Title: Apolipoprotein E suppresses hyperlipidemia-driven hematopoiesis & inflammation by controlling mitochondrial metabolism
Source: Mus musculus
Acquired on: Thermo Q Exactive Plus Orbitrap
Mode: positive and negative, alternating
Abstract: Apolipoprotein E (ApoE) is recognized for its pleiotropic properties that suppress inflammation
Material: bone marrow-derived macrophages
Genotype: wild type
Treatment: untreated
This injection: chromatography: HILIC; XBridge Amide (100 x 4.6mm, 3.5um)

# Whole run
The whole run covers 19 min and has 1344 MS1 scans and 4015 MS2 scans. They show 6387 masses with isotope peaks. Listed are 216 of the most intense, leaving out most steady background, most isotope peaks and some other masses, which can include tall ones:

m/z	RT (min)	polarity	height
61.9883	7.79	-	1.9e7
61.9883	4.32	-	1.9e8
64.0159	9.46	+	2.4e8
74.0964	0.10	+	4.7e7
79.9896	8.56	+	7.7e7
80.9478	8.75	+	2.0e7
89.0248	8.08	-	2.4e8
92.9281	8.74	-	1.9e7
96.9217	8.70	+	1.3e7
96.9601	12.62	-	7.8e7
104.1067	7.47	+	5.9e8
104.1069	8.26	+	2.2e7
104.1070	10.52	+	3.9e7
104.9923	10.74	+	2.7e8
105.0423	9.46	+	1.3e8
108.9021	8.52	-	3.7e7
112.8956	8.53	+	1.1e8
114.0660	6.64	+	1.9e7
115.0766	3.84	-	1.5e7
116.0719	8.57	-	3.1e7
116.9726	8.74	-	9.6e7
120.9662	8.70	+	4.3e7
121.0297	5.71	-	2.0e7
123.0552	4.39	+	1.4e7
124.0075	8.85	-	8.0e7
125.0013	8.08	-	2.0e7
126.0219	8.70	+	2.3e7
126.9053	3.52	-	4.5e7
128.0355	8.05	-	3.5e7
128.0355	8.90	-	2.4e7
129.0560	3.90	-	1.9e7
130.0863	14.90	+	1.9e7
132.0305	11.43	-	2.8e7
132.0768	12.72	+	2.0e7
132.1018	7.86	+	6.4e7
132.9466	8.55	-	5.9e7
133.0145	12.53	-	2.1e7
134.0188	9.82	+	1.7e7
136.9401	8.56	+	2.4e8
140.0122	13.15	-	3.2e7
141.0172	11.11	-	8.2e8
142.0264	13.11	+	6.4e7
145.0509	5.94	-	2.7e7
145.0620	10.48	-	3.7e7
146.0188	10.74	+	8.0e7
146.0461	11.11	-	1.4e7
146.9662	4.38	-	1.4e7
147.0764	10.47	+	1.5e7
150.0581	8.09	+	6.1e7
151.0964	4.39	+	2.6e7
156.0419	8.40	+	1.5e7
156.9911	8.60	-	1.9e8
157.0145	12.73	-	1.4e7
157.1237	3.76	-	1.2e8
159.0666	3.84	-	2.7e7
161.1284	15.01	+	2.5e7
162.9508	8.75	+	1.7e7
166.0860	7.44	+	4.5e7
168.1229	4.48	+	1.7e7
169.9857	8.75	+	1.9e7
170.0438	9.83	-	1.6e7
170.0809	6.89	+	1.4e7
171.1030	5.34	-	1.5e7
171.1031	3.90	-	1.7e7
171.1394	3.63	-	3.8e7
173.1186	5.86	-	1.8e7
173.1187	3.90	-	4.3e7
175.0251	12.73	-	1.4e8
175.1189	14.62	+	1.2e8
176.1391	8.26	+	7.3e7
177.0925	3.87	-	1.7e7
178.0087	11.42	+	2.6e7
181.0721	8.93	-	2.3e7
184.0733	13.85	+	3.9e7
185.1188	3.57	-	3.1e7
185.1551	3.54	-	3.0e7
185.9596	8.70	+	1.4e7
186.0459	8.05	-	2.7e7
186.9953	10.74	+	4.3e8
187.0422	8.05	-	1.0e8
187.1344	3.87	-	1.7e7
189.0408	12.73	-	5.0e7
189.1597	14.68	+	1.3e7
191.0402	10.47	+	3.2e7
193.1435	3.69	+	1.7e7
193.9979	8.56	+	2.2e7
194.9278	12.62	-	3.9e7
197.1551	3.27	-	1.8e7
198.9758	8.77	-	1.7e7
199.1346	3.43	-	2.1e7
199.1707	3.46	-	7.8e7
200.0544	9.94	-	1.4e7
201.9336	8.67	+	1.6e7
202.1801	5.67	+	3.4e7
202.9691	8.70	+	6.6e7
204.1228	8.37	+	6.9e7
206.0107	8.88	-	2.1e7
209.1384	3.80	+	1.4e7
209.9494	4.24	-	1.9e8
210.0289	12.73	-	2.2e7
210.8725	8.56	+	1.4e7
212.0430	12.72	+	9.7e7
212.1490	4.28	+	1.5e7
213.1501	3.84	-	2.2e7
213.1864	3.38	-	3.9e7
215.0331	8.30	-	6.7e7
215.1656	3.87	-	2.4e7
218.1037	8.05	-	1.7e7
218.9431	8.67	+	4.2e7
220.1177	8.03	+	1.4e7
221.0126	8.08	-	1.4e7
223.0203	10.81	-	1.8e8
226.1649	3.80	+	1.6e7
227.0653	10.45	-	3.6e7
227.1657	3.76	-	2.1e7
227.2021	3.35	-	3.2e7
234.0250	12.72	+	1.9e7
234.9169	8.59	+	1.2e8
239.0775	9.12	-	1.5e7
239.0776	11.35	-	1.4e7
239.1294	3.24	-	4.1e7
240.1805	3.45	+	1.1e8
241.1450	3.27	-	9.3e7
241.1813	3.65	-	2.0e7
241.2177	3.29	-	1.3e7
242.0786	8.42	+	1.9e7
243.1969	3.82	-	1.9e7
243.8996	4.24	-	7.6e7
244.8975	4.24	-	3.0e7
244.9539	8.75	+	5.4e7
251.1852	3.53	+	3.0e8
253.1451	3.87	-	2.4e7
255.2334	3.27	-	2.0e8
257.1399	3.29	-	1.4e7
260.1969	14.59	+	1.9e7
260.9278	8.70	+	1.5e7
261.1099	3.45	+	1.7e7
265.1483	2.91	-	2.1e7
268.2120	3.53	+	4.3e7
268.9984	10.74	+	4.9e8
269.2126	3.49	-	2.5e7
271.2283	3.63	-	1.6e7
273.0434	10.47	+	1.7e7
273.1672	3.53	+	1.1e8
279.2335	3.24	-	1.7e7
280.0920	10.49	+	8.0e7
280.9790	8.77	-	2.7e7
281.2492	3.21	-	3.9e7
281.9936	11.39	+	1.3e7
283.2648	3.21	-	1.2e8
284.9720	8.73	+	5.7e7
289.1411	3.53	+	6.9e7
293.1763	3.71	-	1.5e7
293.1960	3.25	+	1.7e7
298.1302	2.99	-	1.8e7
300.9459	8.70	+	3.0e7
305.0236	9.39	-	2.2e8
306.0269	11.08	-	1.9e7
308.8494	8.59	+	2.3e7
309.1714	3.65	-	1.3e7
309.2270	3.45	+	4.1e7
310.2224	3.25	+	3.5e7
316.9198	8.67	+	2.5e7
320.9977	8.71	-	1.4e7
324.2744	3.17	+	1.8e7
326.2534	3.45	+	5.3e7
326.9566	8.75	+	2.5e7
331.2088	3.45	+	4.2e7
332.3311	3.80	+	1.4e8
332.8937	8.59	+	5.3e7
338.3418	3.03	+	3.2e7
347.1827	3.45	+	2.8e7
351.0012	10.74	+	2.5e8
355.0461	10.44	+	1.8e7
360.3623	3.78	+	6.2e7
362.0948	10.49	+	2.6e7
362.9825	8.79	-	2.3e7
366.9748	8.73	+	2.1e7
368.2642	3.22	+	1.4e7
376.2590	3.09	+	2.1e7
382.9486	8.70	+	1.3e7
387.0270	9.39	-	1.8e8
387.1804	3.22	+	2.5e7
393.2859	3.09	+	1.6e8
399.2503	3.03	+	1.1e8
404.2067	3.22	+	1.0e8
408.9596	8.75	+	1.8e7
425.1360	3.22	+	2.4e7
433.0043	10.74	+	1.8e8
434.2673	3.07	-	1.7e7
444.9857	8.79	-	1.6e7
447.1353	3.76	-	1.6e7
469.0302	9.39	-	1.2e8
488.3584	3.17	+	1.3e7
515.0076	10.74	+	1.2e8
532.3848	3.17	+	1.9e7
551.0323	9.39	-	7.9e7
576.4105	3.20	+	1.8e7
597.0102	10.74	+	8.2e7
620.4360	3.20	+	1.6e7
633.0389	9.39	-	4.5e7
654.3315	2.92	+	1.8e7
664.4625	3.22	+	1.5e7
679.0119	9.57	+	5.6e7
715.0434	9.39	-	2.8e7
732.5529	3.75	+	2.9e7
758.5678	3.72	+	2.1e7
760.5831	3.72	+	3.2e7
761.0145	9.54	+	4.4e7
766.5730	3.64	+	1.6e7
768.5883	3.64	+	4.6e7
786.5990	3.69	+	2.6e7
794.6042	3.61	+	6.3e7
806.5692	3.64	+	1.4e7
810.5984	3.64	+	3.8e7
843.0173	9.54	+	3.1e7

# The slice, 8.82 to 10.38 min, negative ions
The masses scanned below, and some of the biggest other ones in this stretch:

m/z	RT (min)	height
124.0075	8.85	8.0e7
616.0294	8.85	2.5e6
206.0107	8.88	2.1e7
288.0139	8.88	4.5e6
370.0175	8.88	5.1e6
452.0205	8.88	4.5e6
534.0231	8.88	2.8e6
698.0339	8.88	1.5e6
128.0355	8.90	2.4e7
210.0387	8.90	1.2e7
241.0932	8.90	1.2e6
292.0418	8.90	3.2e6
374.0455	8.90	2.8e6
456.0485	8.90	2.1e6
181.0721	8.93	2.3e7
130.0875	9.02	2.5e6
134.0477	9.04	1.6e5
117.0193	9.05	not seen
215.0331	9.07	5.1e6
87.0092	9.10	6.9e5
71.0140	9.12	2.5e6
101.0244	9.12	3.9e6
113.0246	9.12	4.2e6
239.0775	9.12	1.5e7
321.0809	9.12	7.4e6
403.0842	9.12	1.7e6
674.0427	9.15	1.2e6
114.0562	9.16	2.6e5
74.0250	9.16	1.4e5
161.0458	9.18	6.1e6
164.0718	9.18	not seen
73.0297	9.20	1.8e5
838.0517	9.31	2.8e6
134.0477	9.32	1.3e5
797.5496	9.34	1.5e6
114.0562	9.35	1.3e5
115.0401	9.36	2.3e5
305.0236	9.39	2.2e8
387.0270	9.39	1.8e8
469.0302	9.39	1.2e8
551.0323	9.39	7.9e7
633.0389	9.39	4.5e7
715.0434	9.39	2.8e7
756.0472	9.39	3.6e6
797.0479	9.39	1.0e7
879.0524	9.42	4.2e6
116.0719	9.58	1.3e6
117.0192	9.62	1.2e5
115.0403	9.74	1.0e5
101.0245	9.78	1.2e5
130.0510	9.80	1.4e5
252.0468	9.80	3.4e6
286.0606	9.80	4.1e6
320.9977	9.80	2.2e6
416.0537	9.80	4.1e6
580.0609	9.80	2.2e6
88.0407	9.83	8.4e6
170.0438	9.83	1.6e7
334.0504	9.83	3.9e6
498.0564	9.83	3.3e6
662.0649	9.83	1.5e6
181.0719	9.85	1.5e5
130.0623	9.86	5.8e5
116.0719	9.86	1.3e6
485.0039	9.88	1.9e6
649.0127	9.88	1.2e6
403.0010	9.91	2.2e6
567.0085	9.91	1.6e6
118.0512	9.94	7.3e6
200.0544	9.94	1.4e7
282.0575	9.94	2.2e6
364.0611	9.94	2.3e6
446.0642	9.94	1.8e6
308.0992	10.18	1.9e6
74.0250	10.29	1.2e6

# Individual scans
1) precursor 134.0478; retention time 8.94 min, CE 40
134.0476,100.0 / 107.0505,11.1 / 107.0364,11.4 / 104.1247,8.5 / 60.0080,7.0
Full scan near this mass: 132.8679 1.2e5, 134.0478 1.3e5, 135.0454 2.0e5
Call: Neutral losses: HCN to 107.0364. Ion formula C5H4N5-; adduct and structure open.

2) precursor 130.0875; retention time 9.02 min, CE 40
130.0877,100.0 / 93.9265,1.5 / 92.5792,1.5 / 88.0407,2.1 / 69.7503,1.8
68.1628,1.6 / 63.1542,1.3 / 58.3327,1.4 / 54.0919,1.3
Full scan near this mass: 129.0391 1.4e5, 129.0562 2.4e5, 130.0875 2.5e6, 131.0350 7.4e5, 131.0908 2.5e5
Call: Neutral losses: C3H6 to 88.0407. Ion formula C6H12NO2-; adduct and structure open. This scan alone may not settle the call.

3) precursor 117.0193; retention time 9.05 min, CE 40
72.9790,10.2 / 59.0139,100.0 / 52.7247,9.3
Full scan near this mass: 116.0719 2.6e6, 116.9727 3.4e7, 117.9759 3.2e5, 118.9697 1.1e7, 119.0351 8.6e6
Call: Ion formula C4H5O4-; adduct and structure open. This scan alone may not settle the call.

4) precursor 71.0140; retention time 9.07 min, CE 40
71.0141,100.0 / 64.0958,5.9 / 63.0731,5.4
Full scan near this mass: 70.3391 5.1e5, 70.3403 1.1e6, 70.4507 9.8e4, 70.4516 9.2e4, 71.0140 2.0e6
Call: Ion formula C3H3O2-; adduct and structure open. Possibly formed in the source.

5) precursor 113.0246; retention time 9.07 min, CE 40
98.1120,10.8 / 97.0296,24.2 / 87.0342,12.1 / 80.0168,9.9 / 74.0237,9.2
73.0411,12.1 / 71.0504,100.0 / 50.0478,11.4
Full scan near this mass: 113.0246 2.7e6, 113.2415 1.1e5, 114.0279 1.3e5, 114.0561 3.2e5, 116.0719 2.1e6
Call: Ion formula C5H5O3-; adduct and structure open. Much of the strong signal is not assigned to this ion.

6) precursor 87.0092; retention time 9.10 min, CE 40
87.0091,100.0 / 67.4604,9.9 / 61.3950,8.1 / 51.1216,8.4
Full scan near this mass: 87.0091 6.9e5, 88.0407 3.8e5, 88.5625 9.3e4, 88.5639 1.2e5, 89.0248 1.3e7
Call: Ion formula C3H3O3-; adduct and structure open. This scan alone may not settle the call.

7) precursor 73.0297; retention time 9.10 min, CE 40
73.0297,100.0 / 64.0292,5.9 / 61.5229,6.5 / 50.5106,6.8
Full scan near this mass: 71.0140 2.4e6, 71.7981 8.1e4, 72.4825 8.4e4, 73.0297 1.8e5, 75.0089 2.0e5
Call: Tentative composition C3H5O2-. This scan alone may not settle the call.

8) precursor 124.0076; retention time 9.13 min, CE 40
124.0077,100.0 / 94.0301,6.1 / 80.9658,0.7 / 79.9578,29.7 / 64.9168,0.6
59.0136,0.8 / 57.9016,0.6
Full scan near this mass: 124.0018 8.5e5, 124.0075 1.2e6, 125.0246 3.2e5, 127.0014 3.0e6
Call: Tentatively Taurine, NCCS(=O)(=O)O (C2H7NO3S, [M-H]-).
Possible structures for C2H7NO3S [M-H]- (probability): Taurine, NCCS(=O)(=O)O (0.68); dimethylsulfamic acid, CN(C)S(=O)(=O)O (0.07); none of these (0.25)

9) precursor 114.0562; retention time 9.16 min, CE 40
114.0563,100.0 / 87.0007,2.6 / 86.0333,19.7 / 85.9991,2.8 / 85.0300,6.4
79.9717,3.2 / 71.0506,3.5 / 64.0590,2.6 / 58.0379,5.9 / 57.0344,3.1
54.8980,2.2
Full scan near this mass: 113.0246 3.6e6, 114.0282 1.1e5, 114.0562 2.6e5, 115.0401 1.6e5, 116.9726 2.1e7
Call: Neutral losses: HNCO to 71.0506. Tentative composition C5H8NO2-. This scan alone may not settle the call.

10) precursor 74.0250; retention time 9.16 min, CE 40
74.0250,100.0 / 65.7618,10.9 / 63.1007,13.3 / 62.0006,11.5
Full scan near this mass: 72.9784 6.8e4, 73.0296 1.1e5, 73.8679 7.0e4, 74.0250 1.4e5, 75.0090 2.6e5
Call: Ion formula C2H4NO2-; adduct and structure open. Possibly formed in the source.

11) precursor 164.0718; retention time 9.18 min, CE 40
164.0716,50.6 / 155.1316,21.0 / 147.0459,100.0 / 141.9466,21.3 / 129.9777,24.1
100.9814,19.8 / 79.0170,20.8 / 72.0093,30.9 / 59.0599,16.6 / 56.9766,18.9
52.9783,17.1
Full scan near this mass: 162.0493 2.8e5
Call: Neutral losses: NH3 to 147.0459. Fragments: 147.0459 C9H7O2-, 72.0093 C2H2NO2-. Tentatively Phenylalanine, NC(Cc1ccccc1)C(=O)O (C9H11NO2, [M-H]-).

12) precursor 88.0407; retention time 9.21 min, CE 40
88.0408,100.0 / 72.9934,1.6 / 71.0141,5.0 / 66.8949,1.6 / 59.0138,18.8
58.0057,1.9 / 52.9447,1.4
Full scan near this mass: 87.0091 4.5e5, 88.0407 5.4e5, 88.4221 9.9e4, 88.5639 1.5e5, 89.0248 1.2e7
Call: Neutral losses: NH3 to 71.0141. Likely formula C3H7NO2 ([M-H]-, ion C3H6NO2-). This scan alone may not settle the call.
Possible structures for C3H7NO2 [M-H]- (probability): beta-Alanine, NCCC(=O)O (0.43); Alanine, CC(N)C(=O)O (0.05); none of these (0.52)

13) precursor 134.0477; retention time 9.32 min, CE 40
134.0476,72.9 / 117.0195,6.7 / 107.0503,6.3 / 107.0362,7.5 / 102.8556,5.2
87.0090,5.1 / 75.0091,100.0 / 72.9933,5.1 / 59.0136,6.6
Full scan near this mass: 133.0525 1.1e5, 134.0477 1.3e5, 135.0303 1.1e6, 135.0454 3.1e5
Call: Ion formula C5H4N5-; adduct and structure open. Much of the strong signal is not assigned to this ion.

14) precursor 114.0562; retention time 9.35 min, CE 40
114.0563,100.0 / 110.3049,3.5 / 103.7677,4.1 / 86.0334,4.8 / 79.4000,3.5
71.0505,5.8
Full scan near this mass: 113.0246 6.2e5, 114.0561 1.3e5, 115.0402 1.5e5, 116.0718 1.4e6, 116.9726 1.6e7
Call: Neutral losses: HNCO to 71.0505. Ion formula C5H8NO2-; adduct and structure open. This scan alone may not settle the call.

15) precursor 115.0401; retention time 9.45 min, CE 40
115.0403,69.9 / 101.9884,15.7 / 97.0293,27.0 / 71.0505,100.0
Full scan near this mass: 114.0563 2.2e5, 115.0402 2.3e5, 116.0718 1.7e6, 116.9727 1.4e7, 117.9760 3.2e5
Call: Peaks explained: 97.0293 C5H5O2-, 71.0505 C4H7O-. Ion formula C5H7O3-; adduct and structure open.

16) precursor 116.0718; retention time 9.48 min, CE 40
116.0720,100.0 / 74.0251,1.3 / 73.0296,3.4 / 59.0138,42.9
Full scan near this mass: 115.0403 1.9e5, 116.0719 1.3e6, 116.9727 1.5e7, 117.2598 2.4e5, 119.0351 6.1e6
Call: Fragments: 73.0296 C3H5O2-, 59.0138 C2H3O2-. Ion formula C5H10NO2-; adduct and structure open. Likely class: Carboxylic acids and derivatives.

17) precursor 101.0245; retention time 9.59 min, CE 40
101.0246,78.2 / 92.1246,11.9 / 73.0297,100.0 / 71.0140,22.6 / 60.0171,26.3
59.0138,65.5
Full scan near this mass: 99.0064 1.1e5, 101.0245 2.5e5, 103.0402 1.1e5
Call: Assigned product ions: 73.0297 C3H5O2-, 59.0138 C2H3O2-. Ion formula C4H5O3-; adduct and structure open.

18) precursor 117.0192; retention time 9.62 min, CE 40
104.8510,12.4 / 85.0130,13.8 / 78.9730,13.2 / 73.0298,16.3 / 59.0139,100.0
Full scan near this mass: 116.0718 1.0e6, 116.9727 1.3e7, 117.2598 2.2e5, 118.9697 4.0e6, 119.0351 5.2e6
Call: Peaks explained: 73.0298 C3H5O2-, 59.0139 C2H3O2-. Ion formula C4H5O4-; adduct and structure open.

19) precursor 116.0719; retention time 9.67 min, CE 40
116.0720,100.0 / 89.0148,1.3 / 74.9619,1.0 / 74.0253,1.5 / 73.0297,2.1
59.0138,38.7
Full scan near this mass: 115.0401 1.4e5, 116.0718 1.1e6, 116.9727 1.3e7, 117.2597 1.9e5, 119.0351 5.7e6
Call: Assigned product ions: 73.0297 C3H5O2-, 59.0138 C2H3O2-. Ion formula C5H10NO2-; adduct and structure open. Likely class: Carboxylic acids and derivatives.

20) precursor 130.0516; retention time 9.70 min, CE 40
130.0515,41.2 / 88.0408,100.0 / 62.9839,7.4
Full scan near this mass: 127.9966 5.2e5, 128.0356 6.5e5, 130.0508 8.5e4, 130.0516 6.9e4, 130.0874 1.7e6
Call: Ion formula C5H8NO3-; adduct and structure open.

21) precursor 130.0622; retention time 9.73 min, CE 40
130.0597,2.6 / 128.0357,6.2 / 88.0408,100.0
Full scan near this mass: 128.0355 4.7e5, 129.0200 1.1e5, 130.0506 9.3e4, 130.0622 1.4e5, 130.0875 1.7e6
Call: Likely formula C4H9N3O2 ([M-H]-, ion C4H8N3O2-). Likely class: Carboxylic acids and derivatives.
Possible structures for C4H9N3O2 [M-H]- (probability): Creatine, CN(CC(=O)O)C(=N)N (0.22); 2-carbamimidamidopropanoic acid, CC(NC(=N)N)C(=O)O (0.09); none of these (0.69)

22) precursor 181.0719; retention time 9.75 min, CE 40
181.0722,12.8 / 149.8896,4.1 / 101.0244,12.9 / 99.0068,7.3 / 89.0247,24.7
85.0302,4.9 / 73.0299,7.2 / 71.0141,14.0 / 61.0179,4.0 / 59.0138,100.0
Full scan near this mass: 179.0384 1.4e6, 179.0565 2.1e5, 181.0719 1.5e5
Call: Fragments: 89.0247 C3H5O3-, 71.0141 C3H3O2-, 59.0138 C2H3O2-. Level 3: C6H14O6 | [M-H]- | Mannitol or isomer | OCC(O)C(O)C(O)C(O)CO. Compound class: Organic oxygen compounds > Organooxygen compounds.

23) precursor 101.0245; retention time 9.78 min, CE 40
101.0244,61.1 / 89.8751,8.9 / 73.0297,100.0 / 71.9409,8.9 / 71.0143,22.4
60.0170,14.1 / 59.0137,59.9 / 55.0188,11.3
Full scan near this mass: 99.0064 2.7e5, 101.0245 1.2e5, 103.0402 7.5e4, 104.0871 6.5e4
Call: Fragments: 73.0297 C3H5O2-, 71.0143 C3H3O2-, 59.0137 C2H3O2-. Ion formula C4H5O3-; adduct and structure open.

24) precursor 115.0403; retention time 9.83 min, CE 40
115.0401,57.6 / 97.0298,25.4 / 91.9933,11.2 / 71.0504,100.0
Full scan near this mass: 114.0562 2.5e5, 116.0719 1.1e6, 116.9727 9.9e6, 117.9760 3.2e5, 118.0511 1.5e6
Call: Assigned product ions: 97.0298 C5H5O2-, 71.0504 C4H7O-. Ion formula C5H7O3-; adduct and structure open.

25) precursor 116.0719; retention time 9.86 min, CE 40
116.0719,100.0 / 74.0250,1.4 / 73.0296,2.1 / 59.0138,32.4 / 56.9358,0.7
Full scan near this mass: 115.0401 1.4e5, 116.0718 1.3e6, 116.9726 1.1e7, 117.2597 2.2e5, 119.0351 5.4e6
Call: Assigned ions: 74.0250 C2H4NO2-, 73.0296 C3H5O2-, 59.0138 C2H3O2-. Ion formula C5H10NO2-; adduct and structure open. Likely class: Carboxylic acids and derivatives.

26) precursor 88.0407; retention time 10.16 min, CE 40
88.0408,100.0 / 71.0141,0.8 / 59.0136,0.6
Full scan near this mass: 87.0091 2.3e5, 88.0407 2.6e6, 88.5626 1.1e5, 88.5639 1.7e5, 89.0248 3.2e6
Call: Neutral losses: NH3 to 71.0141. Fragments: 71.0141 C3H3O2-, 59.0136 C2H3O2-. [M-H]- of C3H7NO2; a weak lead is Alanine, CC(N)C(=O)O or something close to it. Likely class: Carboxylic acids and derivatives.
Possible structures for C3H7NO2 [M-H]- (probability): Alanine, CC(N)C(=O)O (0.21); beta-Alanine, NCCC(=O)O (0.06); none of these (0.73)

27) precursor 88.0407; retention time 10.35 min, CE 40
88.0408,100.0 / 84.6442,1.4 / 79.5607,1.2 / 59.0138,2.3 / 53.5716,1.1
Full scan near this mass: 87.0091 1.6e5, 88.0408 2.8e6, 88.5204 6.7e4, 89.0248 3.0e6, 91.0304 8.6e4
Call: Ion formula C3H6NO2-; adduct and structure open. This scan alone may not settle the call.

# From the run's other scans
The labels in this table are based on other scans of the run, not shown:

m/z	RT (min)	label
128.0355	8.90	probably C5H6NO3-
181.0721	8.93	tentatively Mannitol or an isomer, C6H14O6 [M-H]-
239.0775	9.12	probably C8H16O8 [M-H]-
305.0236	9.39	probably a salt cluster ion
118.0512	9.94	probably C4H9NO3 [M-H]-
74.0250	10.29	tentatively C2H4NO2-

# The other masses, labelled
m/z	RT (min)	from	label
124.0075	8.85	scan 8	tentatively Taurine, C2H7NO3S [M-H]-
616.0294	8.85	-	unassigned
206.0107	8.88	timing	probably [M-H+CH3COONa]- of the molecule that gives 124.0075 (tentatively Taurine)
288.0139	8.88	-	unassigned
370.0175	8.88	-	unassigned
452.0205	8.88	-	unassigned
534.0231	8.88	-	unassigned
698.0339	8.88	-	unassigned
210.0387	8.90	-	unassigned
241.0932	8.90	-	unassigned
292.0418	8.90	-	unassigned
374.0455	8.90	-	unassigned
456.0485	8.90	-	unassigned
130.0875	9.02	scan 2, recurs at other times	probably C6H12NO2- (perhaps background, or a peak's tail)
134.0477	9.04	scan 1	probably C5H4N5-
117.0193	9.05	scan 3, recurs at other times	probably C4H5O4- (not in the survey scan, so doubtful) (perhaps background, or a peak's tail)
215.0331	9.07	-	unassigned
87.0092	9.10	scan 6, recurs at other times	probably C3H3O3- (perhaps background, or a peak's tail)
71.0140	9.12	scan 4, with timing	C3H3O2-, probably an in-source fragment of the molecule that gives 101.0244 (C4H5O3-)
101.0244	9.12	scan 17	C4H5O3-
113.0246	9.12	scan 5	probably C5H5O3- (the spectrum may be mixed)
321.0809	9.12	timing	probably [M-H+CH3COONa]- of the molecule that gives 239.0775 (C8H16O8)
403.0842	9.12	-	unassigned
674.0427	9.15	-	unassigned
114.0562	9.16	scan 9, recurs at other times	tentatively C5H8NO2- (perhaps background, or a peak's tail)
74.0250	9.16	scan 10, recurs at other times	probably C2H4NO2- (perhaps background, or a peak's tail)
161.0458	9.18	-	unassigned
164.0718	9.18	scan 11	tentatively Phenylalanine, C9H11NO2 [M-H]- (not in the survey scan, so doubtful)
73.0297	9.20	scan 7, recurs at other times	tentatively C3H5O2- (perhaps background, or a peak's tail)
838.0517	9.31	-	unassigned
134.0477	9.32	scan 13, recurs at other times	probably C5H4N5- (the spectrum may be mixed) (perhaps background, or a peak's tail)
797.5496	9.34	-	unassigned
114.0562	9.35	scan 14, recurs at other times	probably C5H8NO2- (perhaps background, or a peak's tail)
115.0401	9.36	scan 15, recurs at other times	C5H7O3- (perhaps background, or a peak's tail)
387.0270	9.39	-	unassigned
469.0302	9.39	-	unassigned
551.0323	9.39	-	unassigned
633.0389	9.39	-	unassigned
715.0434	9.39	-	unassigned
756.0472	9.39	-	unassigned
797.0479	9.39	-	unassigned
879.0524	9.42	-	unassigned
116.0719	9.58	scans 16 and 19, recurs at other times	C5H10NO2- (perhaps background, or a peak's tail)
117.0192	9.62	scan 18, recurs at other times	C4H5O4- (perhaps background, or a peak's tail)
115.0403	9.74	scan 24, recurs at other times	C5H7O3- (perhaps background, or a peak's tail)
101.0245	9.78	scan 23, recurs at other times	C4H5O3- (perhaps background, or a peak's tail)
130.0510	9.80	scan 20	C5H8NO3-
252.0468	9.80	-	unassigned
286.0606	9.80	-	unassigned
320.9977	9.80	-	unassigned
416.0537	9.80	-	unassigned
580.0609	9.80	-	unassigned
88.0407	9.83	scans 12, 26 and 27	tentatively Alanine or an isomer, C3H7NO2 [M-H]-
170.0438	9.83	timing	probably [M-H+CH3COONa]- of the molecule that gives 88.0407 (tentatively Alanine or an isomer)
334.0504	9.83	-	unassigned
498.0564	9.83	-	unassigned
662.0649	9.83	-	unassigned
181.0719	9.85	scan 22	tentatively Mannitol or an isomer, C6H14O6 [M-H]-
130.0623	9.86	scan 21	probably C4H9N3O2 [M-H]-
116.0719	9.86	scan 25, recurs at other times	C5H10NO2- (perhaps background, or a peak's tail)
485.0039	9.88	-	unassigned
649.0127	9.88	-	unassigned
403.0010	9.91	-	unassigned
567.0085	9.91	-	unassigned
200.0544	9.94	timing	probably [M-H+CH3COONa]- of the molecule that gives 118.0512 (C4H9NO3)
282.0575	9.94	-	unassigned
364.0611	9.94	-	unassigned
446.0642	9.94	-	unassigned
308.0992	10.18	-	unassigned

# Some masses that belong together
- At 8.85 min, 2 masses probably come from one molecule, tentatively Taurine (C2H7NO3S): 124.0075 [M-H]- and 206.0107 [M-H+CH3COONa]-.
- At 9.12 min, 2 masses probably come from one molecule, C8H16O8: 239.0775 [M-H]- and 321.0809 [M-H+CH3COONa]-.
- At 9.83 min, 2 masses probably come from one molecule, tentatively Alanine or an isomer (C3H7NO2): 88.0407 [M-H]- and 170.0438 [M-H+CH3COONa]-.
- At 9.94 min, 2 masses probably come from one molecule, C4H9NO3: 118.0512 [M-H]- and 200.0544 [M-H+CH3COONa]-.